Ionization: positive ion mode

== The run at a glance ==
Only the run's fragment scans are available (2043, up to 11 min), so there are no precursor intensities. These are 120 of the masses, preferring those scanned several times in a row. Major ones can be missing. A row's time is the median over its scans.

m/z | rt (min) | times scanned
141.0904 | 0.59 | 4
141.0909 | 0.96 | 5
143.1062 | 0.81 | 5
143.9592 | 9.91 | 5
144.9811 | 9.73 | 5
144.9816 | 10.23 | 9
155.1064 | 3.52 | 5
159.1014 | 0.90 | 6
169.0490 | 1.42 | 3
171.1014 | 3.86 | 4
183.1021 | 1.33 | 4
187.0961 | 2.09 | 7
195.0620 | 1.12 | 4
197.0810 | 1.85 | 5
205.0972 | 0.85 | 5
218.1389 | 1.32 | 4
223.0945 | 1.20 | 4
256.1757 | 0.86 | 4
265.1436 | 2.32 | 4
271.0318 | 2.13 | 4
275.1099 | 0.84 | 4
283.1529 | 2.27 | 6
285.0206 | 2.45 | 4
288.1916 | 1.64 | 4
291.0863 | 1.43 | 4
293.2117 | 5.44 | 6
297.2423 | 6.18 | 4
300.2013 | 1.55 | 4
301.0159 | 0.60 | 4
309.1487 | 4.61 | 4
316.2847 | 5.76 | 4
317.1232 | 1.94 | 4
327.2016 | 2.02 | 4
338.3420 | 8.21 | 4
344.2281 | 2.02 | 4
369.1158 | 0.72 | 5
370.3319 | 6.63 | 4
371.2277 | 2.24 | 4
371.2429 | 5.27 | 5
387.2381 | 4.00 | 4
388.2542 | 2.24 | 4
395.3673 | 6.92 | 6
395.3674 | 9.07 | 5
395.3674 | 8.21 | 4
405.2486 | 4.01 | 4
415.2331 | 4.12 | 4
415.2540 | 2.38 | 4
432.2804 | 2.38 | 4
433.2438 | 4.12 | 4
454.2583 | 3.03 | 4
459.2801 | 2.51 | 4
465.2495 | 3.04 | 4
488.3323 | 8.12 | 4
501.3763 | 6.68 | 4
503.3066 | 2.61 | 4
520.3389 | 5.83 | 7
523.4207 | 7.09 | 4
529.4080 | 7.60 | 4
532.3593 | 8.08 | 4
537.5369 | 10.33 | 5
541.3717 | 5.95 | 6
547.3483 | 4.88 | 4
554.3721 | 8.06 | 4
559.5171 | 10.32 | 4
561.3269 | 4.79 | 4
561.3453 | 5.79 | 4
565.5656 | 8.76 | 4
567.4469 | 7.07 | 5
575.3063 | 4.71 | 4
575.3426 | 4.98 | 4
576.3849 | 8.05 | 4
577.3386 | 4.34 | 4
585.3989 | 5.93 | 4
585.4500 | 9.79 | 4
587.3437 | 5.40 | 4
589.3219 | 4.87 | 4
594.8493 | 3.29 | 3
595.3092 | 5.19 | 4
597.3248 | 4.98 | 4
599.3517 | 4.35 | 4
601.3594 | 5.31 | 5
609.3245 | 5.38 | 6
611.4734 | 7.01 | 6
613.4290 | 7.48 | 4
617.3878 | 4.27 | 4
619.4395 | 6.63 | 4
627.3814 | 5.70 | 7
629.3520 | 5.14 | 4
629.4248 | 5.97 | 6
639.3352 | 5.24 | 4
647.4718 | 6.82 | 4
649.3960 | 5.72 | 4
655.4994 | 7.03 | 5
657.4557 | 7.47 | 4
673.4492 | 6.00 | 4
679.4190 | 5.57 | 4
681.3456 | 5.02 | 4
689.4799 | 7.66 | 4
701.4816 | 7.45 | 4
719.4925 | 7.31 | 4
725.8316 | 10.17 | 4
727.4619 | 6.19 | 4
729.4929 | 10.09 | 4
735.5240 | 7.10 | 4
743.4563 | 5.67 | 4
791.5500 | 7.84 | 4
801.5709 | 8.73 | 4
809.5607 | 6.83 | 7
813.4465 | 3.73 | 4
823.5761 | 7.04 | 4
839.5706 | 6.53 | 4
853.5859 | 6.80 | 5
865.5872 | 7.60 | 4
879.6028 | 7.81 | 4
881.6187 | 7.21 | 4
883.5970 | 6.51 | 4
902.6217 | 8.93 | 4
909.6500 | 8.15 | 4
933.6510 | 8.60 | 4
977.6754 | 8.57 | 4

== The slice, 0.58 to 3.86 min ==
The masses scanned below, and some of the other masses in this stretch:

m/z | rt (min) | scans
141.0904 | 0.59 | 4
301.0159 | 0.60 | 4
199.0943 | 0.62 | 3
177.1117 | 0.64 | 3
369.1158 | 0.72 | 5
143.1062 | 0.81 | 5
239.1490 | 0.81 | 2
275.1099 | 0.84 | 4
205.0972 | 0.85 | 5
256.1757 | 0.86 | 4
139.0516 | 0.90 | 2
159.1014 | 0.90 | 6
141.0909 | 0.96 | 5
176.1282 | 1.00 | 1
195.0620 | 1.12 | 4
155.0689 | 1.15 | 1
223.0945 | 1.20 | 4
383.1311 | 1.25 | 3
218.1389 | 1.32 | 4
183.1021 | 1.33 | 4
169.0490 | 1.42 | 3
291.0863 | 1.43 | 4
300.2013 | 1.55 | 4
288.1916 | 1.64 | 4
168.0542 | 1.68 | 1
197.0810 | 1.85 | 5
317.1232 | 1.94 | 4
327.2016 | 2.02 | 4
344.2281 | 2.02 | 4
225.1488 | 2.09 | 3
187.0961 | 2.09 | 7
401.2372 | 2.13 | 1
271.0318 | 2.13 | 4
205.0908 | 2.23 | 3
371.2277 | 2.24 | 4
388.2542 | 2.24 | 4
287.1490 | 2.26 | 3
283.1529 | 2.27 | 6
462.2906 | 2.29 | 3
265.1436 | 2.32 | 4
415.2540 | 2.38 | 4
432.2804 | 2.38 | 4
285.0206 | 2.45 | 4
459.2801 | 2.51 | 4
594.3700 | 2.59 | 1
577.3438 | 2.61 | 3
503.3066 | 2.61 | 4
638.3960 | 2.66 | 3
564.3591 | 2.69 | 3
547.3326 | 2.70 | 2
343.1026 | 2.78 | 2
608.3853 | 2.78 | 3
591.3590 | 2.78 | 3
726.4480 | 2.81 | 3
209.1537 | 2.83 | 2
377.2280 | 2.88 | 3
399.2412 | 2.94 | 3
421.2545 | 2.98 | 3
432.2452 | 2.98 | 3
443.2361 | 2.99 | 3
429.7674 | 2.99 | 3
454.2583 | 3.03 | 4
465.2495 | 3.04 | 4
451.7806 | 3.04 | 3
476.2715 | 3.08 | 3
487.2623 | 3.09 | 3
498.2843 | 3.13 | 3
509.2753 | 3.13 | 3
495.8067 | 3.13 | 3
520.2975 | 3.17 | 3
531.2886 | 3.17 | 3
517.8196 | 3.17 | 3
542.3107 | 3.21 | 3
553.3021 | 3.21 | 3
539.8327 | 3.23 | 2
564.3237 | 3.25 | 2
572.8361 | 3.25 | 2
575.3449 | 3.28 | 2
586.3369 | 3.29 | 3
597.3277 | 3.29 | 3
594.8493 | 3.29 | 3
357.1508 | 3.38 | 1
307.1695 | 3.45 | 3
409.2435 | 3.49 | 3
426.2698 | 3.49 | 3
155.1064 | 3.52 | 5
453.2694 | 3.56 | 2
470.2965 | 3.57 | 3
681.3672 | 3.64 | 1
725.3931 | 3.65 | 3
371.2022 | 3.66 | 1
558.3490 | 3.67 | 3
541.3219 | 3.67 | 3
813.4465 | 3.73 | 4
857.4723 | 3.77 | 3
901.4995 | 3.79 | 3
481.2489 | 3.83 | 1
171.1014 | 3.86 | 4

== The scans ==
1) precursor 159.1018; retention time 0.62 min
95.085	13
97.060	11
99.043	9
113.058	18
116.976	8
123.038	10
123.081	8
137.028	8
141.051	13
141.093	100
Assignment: Composition C8H15O3+; not identified further. A better scan would help confirm this.

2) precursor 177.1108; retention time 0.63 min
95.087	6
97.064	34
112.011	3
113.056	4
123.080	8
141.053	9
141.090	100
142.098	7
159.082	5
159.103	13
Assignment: Neutral losses: 2 H2O to 141.090. Formula: undetermined. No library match.

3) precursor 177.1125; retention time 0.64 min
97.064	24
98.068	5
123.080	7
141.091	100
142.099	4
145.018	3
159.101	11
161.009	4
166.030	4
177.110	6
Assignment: C8H17O4+; most likely C8H16O4 as [M+H]+. No structure assigned.
Assigned peaks: m/z 177.110 precursor; m/z 159.101 C8H15O3+ loss of H2O; m/z 141.091 C8H13O2+ loss of 2 H2O; m/z 123.080 C8H11O+ loss of 3 H2O; m/z 97.064 C6H9O+
Structure candidates for C8H16O4 [M+H]+, most likely first: CC(O)C1(O)CCC(O)OC1C (in silico), p=8%; 2,3-Dihydropyrenophorolic acid, CC(O)CCC(O)CCC(=O)O, p=4%; other, p=88%

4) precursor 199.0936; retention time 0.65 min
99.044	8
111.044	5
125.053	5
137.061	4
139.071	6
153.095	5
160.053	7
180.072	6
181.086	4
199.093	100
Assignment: Appears at about the same time as scan 3, and the two masses fit one molecule, C8H16O4, as [M+H]+ there and [M+Na]+ here. That would make the ion C8H16NaO4+.

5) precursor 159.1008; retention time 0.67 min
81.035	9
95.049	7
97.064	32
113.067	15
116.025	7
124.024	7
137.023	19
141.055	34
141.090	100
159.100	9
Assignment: C8H15O3+; most likely C8H14O3 as [M+H]+. No structure assigned. A better scan would help confirm this.
Assigned peaks: m/z 159.100 precursor; m/z 141.090 C8H13O2+ loss of H2O; m/z 97.064 C6H9O+ loss of C2H6O2; m/z 95.049 C6H7O+

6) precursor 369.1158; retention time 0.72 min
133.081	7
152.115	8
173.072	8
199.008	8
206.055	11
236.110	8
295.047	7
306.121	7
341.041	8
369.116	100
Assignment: Ion formula probably C15H22NaO9+. This spectrum alone may not be enough to confirm it.

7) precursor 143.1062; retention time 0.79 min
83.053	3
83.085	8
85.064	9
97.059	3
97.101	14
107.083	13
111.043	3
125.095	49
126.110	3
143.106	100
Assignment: C8H15O2+; most likely C8H14O2 as [M+H]+. No structure assigned. A better scan would help confirm this.
Assigned peaks: m/z 143.106 precursor; m/z 125.095 C8H13O+ loss of H2O; m/z 97.101 C7H13+ loss of CH2O2; m/z 85.064 C5H9O+ loss of C3H6O; m/z 83.085 C6H11+ loss of C2H4O2

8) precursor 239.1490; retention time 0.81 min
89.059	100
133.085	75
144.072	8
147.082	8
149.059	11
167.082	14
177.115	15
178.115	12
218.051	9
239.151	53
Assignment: Small ions: 89.059 C4H9O2+. Often a marker: 89.059 (polyethylene glycol unit); isomers are possible. Tentative formulas, best first: C10H23O6+ 0.14. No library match.

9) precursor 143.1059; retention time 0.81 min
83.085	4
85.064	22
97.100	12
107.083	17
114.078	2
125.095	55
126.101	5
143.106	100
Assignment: C8H15O2+; most likely C8H14O2 as [M+H]+. No structure assigned. A better scan would help confirm this.
Assigned peaks: m/z 143.106 precursor; m/z 125.095 C8H13O+ loss of H2O; m/z 97.100 C7H13+ loss of CH2O2; m/z 85.064 C5H9O+ loss of C3H6O; m/z 83.085 C6H11+ loss of C2H4O2

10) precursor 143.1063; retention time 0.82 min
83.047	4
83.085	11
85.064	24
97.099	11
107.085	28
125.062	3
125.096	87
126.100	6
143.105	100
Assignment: C8H15O2+; most likely C8H14O2 as [M+H]+. No structure assigned. A better scan would help confirm this.
Assigned peaks: m/z 143.105 precursor; m/z 125.096 C8H13O+ loss of H2O; m/z 107.085 C8H11+ loss of 2 H2O; m/z 85.064 C5H9O+ loss of C3H6O; m/z 83.085 C6H11+ loss of C2H4O2

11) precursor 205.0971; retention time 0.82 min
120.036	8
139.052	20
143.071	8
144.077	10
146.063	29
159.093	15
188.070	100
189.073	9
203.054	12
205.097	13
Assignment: C11H13N2O2+; most likely C11H12N2O2 as [M+H]+. No structure assigned.
Assigned peaks: m/z 205.097 precursor; m/z 188.070 C11H10NO2+ loss of NH3
Structure candidates for C11H12N2O2 [M+H]+, most likely first: Tryptophan, NC(Cc1c[nH]c2ccccc12)C(=O)O, p=26%; 2-(1H-indol-3-ylmethylamino)acetic acid, O=C(O)CNCc1c[nH]c2ccccc12, p=4%; other, p=70%

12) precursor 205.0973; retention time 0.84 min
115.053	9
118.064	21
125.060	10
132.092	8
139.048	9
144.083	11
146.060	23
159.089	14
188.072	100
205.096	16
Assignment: Composition C11H13N2O2+; not identified further. A better scan would help confirm this.

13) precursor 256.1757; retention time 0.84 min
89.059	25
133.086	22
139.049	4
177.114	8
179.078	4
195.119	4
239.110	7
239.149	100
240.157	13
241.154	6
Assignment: Likely pentaethylene glycol, OCCOCCOCCOCCOCCO (C10H22O6, [M+NH4]+). A better scan would help confirm this.
Assigned peaks: m/z 239.149 C10H23O6+ loss of NH3; m/z 133.086 C6H13O3+; m/z 89.059 C4H9O2+
Structure candidates for C10H22O6 [M+NH4]+, most likely first: pentaethylene glycol, OCCOCCOCCOCCOCCO, p=82%; other, p=18%

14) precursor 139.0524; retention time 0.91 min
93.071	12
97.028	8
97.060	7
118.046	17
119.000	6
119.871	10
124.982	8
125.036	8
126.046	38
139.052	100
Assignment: Formula: undetermined. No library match.

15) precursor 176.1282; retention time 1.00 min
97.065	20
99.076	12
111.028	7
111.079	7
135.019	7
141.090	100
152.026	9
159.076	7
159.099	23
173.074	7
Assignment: Composition C8H18NO3+; not identified further.
Assigned peaks: m/z 141.090 C8H13O2+ loss of H2O + NH3; m/z 111.079 C7H11O+; m/z 97.065 C6H9O+

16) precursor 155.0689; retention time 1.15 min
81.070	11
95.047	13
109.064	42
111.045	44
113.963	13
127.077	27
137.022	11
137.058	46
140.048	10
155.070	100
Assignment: Neutral losses: H2O to 137.058, CH2O2 to 109.064, C2H4O2 to 95.047. Small ions: 81.070 C6H9+. Formula: undetermined. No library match.

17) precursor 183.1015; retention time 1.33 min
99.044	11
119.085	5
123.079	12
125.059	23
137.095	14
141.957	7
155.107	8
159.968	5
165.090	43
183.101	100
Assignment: C10H15O3+; most likely C10H14O3 as [M+H]+. No structure assigned.
Assigned peaks: m/z 183.101 precursor; m/z 165.090 C10H13O2+ loss of H2O; m/z 137.095 C9H13O+ loss of CH2O2; m/z 125.059 C7H9O2+ loss of C3H6O; m/z 123.079 C8H11O+ loss of C2H4O2; m/z 119.085 C9H11+ loss of CH2O2 + H2O; m/z 99.044 C5H7O2+ loss of C5H8O

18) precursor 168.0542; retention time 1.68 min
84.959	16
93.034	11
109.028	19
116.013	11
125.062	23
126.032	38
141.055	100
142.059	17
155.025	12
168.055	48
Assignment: Small ions: 109.028 C6H5O2+. Formula: undetermined. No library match.

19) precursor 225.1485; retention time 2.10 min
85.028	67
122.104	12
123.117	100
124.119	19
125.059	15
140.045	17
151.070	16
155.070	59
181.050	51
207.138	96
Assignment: C13H21O3+; most likely C13H20O3 as [M+H]+. No structure assigned.
Assigned peaks: m/z 207.138 C13H19O2+ loss of H2O; m/z 155.070 C8H11O3+ loss of C5H10; m/z 140.045 C7H8O3+•; m/z 125.059 C7H9O2+ loss of C6H12O; m/z 123.117 C9H15+ loss of C4H6O3; m/z 85.028 C4H5O2+ loss of C9H16O
Structure candidates for C13H20O3 [M+H]+, most likely first: CC(=O)CC(=O)C1=C(C)CC(O)CC1(C)C, p=5%; CC(=O)C=CC(=O)C1(C)CC(O)CC1(C)C, p=3%; CC1=CC(=O)C2C(C)(C)CC(O)CC2(C)O1 (in silico), p=3%; other, p=89%

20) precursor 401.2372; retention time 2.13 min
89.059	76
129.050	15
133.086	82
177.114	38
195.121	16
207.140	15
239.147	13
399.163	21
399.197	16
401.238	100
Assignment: Composition C17H37O10+; not identified further. A better scan would help confirm this.

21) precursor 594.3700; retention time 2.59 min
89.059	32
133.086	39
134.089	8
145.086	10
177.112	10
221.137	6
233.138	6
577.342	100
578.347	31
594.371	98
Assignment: C25H56NO14+; most likely C25H52O14 as [M+NH4]+. No structure assigned. Class: Glycerolipids.
Assigned peaks: m/z 594.371 precursor; m/z 577.342 C25H53O14+ loss of NH3; m/z 233.138 C11H21O5+; m/z 221.137 C10H21O5+; m/z 177.112 C8H17O4+; m/z 145.086 C7H13O3+; m/z 133.086 C6H13O3+; m/z 89.059 C4H9O2+
Structure candidates for C25H52O14 [M+NH4]+, most likely first: OCCOCCOCCOCCOCCOCCOCC(O)COCCOCCOCCOCCOCCO (in silico), p=6%; OCCOCCOCCOCCOCCOCCOCCOCC(O)COCCOCCOCCOCCO (in silico), p=4%; other, p=90%

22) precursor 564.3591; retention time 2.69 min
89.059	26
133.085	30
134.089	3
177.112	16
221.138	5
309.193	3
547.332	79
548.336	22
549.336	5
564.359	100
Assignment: [M+NH4]+ of C24H50O13. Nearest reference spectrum dodecaethylene glycol, C(COCCOCCOCCOCCOCCOCCOCCOCCO)OCCOCCOCCO; the fit is partial, so an isomer is as likely. Belongs to Organooxygen compounds.
Assigned peaks: m/z 564.359 precursor; m/z 547.332 C24H51O13+ loss of NH3; m/z 221.138 C10H21O5+; m/z 177.112 C8H17O4+; m/z 133.085 C6H13O3+; m/z 89.059 C4H9O2+

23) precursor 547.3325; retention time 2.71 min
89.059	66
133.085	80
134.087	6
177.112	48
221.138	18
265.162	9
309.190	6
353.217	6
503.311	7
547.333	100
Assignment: Appears at about the same time as scan 22, and together they fit one molecule, C24H50O13, as [M+NH4]+ there and [M+H]+ here. That would make the ion C24H51O13+.
Assigned peaks: m/z 547.333 precursor; m/z 353.217 C16H33O8+ loss of C8H18O5; m/z 309.190 C14H29O7+; m/z 221.138 C10H21O5+; m/z 177.112 C8H17O4+; m/z 133.085 C6H13O3+; m/z 89.059 C4H9O2+

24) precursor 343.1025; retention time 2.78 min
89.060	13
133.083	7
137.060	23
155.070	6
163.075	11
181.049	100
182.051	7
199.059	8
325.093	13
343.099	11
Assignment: Composition C15H19O9+; not identified further.
Assigned peaks: m/z 343.099 precursor; m/z 199.059 C9H11O5+ loss of C6H8O4; m/z 181.049 C9H9O4+ loss of C6H10O5; m/z 163.075 C10H11O2+ loss of C5H8O7; m/z 155.070 C8H11O3+ loss of C7H8O6; m/z 137.060 C8H9O2+; m/z 89.060 C4H9O2+

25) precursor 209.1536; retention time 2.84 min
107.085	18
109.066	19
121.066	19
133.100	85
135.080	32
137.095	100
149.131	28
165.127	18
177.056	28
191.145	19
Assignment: Composition C13H21O2+; not identified further.
Assigned peaks: m/z 165.127 C11H17O+ loss of C2H4O; m/z 149.131 C11H17+ loss of C2H4O2; m/z 137.095 C9H13O+ loss of C4H8O; m/z 135.080 C9H11O+ loss of C4H10O; m/z 133.100 C10H13+ loss of C3H8O2; m/z 107.085 C8H11+ loss of C5H10O2

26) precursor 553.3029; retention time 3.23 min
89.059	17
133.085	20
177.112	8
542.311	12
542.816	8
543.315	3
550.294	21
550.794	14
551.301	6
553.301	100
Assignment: Small ions: 133.085 C6H13O3+, 89.059 C4H9O2+. Often a marker: 133.085 (polyethylene glycol unit), 89.059 (polyethylene glycol unit); isomers are possible. Formula: undetermined. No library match.

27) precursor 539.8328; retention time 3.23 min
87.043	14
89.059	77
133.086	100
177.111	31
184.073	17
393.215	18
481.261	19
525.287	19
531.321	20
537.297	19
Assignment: Small ions: 133.086 C6H13O3+, 89.059 C4H9O2+. Often a marker: 133.086 (polyethylene glycol unit), 89.059 (polyethylene glycol unit); isomers are possible. Formula: undetermined. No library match.

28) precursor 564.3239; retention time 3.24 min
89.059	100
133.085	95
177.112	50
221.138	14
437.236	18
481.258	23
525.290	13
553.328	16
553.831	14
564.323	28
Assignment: Small ions: 89.059 C4H9O2+. Often a marker: 89.059 (polyethylene glycol unit); isomers are possible. Formula: undetermined. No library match.

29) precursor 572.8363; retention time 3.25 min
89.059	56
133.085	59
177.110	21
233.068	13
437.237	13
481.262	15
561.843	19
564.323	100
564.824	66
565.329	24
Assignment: Small ions: 133.085 C6H13O3+, 89.059 C4H9O2+. Often a marker: 133.085 (polyethylene glycol unit), 89.059 (polyethylene glycol unit); isomers are possible. Formula: undetermined. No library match.

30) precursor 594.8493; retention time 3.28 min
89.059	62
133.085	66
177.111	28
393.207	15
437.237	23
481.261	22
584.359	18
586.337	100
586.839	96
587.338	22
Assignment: Small ions: 133.085 C6H13O3+, 89.059 C4H9O2+. Often a marker: 133.085 (polyethylene glycol unit), 89.059 (polyethylene glycol unit); isomers are possible. Formula: undetermined. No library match.

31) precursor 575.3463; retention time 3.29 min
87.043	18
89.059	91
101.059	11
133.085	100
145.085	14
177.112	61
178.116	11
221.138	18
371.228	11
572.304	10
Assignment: Small ions: 133.085 C6H13O3+, 89.059 C4H9O2+, 87.043 C4H7O2+. Often a marker: 133.085 (polyethylene glycol unit), 89.059 (polyethylene glycol unit); isomers are possible. Formula: undetermined. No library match.

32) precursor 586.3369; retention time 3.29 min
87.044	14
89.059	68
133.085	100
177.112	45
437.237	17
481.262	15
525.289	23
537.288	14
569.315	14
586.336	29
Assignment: Small ions: 89.059 C4H9O2+, 87.044 C4H7O2+. Often a marker: 89.059 (polyethylene glycol unit); isomers are possible. Formula: undetermined. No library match.

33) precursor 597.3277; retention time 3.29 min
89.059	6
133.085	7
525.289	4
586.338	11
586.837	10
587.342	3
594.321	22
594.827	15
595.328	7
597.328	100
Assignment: Small ions: 133.085 C6H13O3+, 89.059 C4H9O2+. Often a marker: 133.085 (polyethylene glycol unit), 89.059 (polyethylene glycol unit); isomers are possible. Formula: undetermined. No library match.

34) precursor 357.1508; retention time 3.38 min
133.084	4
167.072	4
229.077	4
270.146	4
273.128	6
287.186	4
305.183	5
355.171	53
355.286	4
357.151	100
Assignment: Formula: undetermined. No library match.

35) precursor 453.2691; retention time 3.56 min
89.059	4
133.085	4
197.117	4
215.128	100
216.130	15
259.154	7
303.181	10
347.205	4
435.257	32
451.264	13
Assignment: C21H41O10+; most likely C21H40O10 as [M+H]+. No structure assigned.
Assigned peaks: m/z 435.257 C21H39O9+ loss of H2O; m/z 347.205 C17H31O7+ loss of C4H10O3; m/z 259.154 C13H23O5+ loss of C8H18O5; m/z 215.128 C11H19O4+; m/z 197.117 C11H17O3+; m/z 89.059 C4H9O2+
Structure candidates for C21H40O10 [M+H]+, most likely first: O=C(O)CCCCCCCC(=O)OCCOCCOCCOCCOCCOCCO (in silico), p=20%; other, p=80%

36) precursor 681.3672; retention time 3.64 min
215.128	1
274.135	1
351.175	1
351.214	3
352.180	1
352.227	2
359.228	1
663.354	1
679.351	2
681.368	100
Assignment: C35H47F2N8O4+ fits the precursor's mass; [M+H]+ of C35H46F2N8O4. Structure not assigned.
Assigned peaks: m/z 681.368 precursor; m/z 663.354 C35H45F2N8O3+ loss of H2O; m/z 215.128 C12H15N4+

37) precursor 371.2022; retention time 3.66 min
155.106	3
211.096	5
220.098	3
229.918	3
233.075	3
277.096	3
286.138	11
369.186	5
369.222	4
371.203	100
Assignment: Formula: undetermined. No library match.

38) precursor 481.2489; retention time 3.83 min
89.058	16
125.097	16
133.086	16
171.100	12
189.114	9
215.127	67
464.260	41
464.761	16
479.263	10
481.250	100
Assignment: Small ions: 133.086 C6H13O3+. Often a marker: 133.086 (polyethylene glycol unit); isomers are possible. Formula: undetermined. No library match.

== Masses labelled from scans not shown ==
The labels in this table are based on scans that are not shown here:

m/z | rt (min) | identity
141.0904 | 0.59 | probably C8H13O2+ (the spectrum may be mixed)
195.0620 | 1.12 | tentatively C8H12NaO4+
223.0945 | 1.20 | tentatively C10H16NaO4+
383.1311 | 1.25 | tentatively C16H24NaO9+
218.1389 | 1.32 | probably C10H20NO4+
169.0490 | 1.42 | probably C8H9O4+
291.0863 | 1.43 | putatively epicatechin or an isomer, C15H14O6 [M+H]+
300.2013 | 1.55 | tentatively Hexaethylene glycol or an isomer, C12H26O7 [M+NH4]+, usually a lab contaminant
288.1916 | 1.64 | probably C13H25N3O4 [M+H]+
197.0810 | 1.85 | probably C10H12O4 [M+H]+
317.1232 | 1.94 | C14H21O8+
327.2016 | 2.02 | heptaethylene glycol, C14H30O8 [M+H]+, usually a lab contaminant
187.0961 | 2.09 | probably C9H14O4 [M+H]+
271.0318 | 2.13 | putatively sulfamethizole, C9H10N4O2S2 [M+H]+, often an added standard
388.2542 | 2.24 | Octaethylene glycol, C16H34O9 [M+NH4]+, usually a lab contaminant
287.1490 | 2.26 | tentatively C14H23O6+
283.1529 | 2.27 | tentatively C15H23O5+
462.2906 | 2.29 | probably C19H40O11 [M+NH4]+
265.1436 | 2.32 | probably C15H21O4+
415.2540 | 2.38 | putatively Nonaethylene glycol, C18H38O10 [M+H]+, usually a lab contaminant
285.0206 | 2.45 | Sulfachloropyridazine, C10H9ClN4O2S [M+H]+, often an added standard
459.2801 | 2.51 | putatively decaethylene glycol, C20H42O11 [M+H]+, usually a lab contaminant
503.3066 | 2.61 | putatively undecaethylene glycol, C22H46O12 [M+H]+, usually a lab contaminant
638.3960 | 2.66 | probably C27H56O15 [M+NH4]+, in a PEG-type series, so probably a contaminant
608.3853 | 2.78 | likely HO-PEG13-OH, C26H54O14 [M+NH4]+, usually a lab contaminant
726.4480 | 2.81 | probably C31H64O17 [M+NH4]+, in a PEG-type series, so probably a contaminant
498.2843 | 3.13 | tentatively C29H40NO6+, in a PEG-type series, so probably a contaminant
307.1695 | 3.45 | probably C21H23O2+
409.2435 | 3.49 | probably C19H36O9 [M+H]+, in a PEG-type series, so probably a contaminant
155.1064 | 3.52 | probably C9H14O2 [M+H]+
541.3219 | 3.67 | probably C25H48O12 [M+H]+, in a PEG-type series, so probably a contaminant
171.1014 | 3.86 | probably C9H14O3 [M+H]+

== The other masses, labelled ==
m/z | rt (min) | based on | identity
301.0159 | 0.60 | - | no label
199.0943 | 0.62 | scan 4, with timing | probably [M+Na]+ of the molecule that gives 177.1117 (C8H16O4)
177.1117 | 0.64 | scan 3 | probably C8H16O4 [M+H]+
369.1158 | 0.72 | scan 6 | tentatively C15H22NaO9+
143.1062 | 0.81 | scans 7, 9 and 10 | probably C8H14O2 [M+H]+
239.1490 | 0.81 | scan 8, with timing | probably [M+H]+ of the molecule that gives 256.1757 (likely pentaethylene glycol), usually a lab contaminant
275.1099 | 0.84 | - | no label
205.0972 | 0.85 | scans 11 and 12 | probably C11H12N2O2 [M+H]+
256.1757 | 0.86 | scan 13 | likely pentaethylene glycol, C10H22O6 [M+NH4]+, usually a lab contaminant
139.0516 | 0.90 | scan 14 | no label
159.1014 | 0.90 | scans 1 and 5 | probably C8H14O3 [M+H]+
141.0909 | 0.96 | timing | probably [M+H-H2O]+ of the molecule that gives 159.1014 (C8H14O3)
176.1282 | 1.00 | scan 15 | C8H18NO3+
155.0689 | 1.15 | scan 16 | no label
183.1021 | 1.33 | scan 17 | probably C10H14O3 [M+H]+
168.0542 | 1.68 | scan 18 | no label
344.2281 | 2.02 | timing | probably [M+NH4]+ of the molecule that gives 327.2016 (heptaethylene glycol), usually a lab contaminant
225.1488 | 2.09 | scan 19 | probably C13H20O3 [M+H]+
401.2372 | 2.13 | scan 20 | probably C17H37O10+, in a PEG-type series, so probably a contaminant
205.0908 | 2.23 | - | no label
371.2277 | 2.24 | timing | probably [M+H]+ of the molecule that gives 388.2542 (Octaethylene glycol), usually a lab contaminant
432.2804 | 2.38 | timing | probably [M+NH4]+ of the molecule that gives 415.2540 (putatively Nonaethylene glycol), usually a lab contaminant
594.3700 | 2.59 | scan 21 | probably C25H52O14 [M+NH4]+, in a PEG-type series, so probably a contaminant
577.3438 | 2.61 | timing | probably [M+H]+ of the molecule that gives 594.3700 (C25H52O14), in a PEG-type series, so probably a contaminant
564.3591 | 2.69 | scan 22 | tentatively dodecaethylene glycol or an isomer, C24H50O13 [M+NH4]+, usually a lab contaminant
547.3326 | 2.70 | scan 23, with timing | probably [M+H]+ of the molecule that gives 564.3591 (tentatively dodecaethylene glycol or an isomer), usually a lab contaminant
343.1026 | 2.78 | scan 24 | C15H19O9+
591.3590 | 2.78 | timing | probably [M+H]+ of the molecule that gives 608.3853 (likely HO-PEG13-OH), usually a lab contaminant
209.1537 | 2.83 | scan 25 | C13H21O2+
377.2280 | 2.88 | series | likely a PEG-type polymer or detergent, in a series 44.026 Da apart in neutral mass
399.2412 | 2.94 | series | likely a PEG-type polymer or detergent, in a series 44.026 Da apart in neutral mass
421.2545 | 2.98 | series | likely a PEG-type polymer or detergent, in a series 44.026 Da apart in neutral mass
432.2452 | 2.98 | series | likely a PEG-type polymer or detergent, in a series 44.026 Da apart in neutral mass
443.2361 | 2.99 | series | likely a PEG-type polymer or detergent, in a series 44.026 Da apart in neutral mass
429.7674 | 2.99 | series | likely a PEG-type polymer or detergent, in a series 44.026 Da apart in neutral mass
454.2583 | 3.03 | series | likely a PEG-type polymer or detergent, in a series 44.026 Da apart in neutral mass
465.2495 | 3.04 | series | likely a PEG-type polymer or detergent, in a series 44.026 Da apart in neutral mass
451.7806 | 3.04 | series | likely a PEG-type polymer or detergent, in a series 44.026 Da apart in neutral mass
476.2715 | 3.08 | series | likely a PEG-type polymer or detergent, in a series 44.026 Da apart in neutral mass
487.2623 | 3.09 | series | likely a PEG-type polymer or detergent, in a series 44.026 Da apart in neutral mass
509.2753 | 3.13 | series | likely a PEG-type polymer or detergent, in a series 44.026 Da apart in neutral mass
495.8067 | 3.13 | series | likely a PEG-type polymer or detergent, in a series 44.026 Da apart in neutral mass
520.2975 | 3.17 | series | likely a PEG-type polymer or detergent, in a series 44.026 Da apart in neutral mass
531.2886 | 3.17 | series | likely a PEG-type polymer or detergent, in a series 44.026 Da apart in neutral mass
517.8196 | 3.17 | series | likely a PEG-type polymer or detergent, in a series 44.026 Da apart in neutral mass
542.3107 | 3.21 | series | likely a PEG-type polymer or detergent, in a series 44.026 Da apart in neutral mass
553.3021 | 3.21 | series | likely a PEG-type polymer or detergent, in a series 44.026 Da apart in neutral mass
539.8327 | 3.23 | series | likely a PEG-type polymer or detergent, in a series 44.026 Da apart in neutral mass
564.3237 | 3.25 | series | likely a PEG-type polymer or detergent, in a series 44.026 Da apart in neutral mass
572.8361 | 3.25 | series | likely a PEG-type polymer or detergent, in a series 44.026 Da apart in neutral mass
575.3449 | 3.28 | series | likely a PEG-type polymer or detergent, in a series 44.026 Da apart in neutral mass
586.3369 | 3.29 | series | likely a PEG-type polymer or detergent, in a series 44.026 Da apart in neutral mass
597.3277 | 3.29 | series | likely a PEG-type polymer or detergent, in a series 44.026 Da apart in neutral mass
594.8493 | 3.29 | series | likely a PEG-type polymer or detergent, in a series 44.026 Da apart in neutral mass
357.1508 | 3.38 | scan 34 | no label
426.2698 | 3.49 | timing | probably [M+NH4]+ of the molecule that gives 409.2435 (C19H36O9), in a PEG-type series, so probably a contaminant
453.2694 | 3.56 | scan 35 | probably C21H40O10 [M+H]+, in a PEG-type series, so probably a contaminant
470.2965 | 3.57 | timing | probably [M+NH4]+ of the molecule that gives 453.2694 (C21H40O10), in a PEG-type series, so probably a contaminant
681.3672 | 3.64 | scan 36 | probably C35H46F2N8O4 [M+H]+
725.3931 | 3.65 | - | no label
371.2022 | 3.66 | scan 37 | no label
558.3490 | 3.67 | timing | probably [M+NH4]+ of the molecule that gives 541.3219 (C25H48O12), in a PEG-type series, so probably a contaminant
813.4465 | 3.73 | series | likely a PEG-type polymer or detergent, in a series 44.026 Da apart in neutral mass
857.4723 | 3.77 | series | likely a PEG-type polymer or detergent, in a series 44.026 Da apart in neutral mass
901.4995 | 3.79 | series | likely a PEG-type polymer or detergent, in a series 44.026 Da apart in neutral mass
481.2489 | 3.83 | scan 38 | no label

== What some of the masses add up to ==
- At 0.64 min, 2 masses probably come from one molecule, C8H16O4: 177.1117 [M+H]+ and 199.0943 [M+Na]+.
- At 0.86 min, 2 masses probably come from one molecule, likely pentaethylene glycol (C10H22O6), usually a lab contaminant: 256.1757 [M+NH4]+ and 239.1490 [M+H]+.
- At 0.90 min, 2 masses probably come from one molecule, C8H14O3: 159.1014 [M+H]+ and 141.0909 [M+H-H2O]+.
- At 2.02 min, 2 masses probably come from one molecule, heptaethylene glycol (C14H30O8), usually a lab contaminant: 327.2016 [M+H]+ and 344.2281 [M+NH4]+.
- At 2.24 min, 2 masses probably come from one molecule, Octaethylene glycol (C16H34O9), usually a lab contaminant: 388.2542 [M+NH4]+ and 371.2277 [M+H]+.
- At 2.38 min, 2 masses probably come from one molecule, putatively Nonaethylene glycol (C18H38O10), usually a lab contaminant: 415.2540 [M+H]+ and 432.2804 [M+NH4]+.
- At 2.59 min, 2 masses probably come from one molecule, C25H52O14, in a PEG-type series, so probably a contaminant: 594.3700 [M+NH4]+ and 577.3438 [M+H]+.
- At 2.69 min, 2 masses probably come from one molecule, tentatively dodecaethylene glycol or an isomer (C24H50O13), usually a lab contaminant: 564.3591 [M+NH4]+ and 547.3326 [M+H]+.
- At 2.78 min, 2 masses probably come from one molecule, likely HO-PEG13-OH (C26H54O14), usually a lab contaminant: 608.3853 [M+NH4]+ and 591.3590 [M+H]+.
- At 3.49 min, 2 masses probably come from one molecule, C19H36O9, in a PEG-type series, so probably a contaminant: 409.2435 [M+H]+ and 426.2698 [M+NH4]+.
- At 3.56 min, 2 masses probably come from one molecule, C21H40O10, in a PEG-type series, so probably a contaminant: 453.2694 [M+H]+ and 470.2965 [M+NH4]+.
- At 3.67 min, 2 masses probably come from one molecule, C25H48O12, in a PEG-type series, so probably a contaminant: 541.3219 [M+H]+ and 558.3490 [M+NH4]+.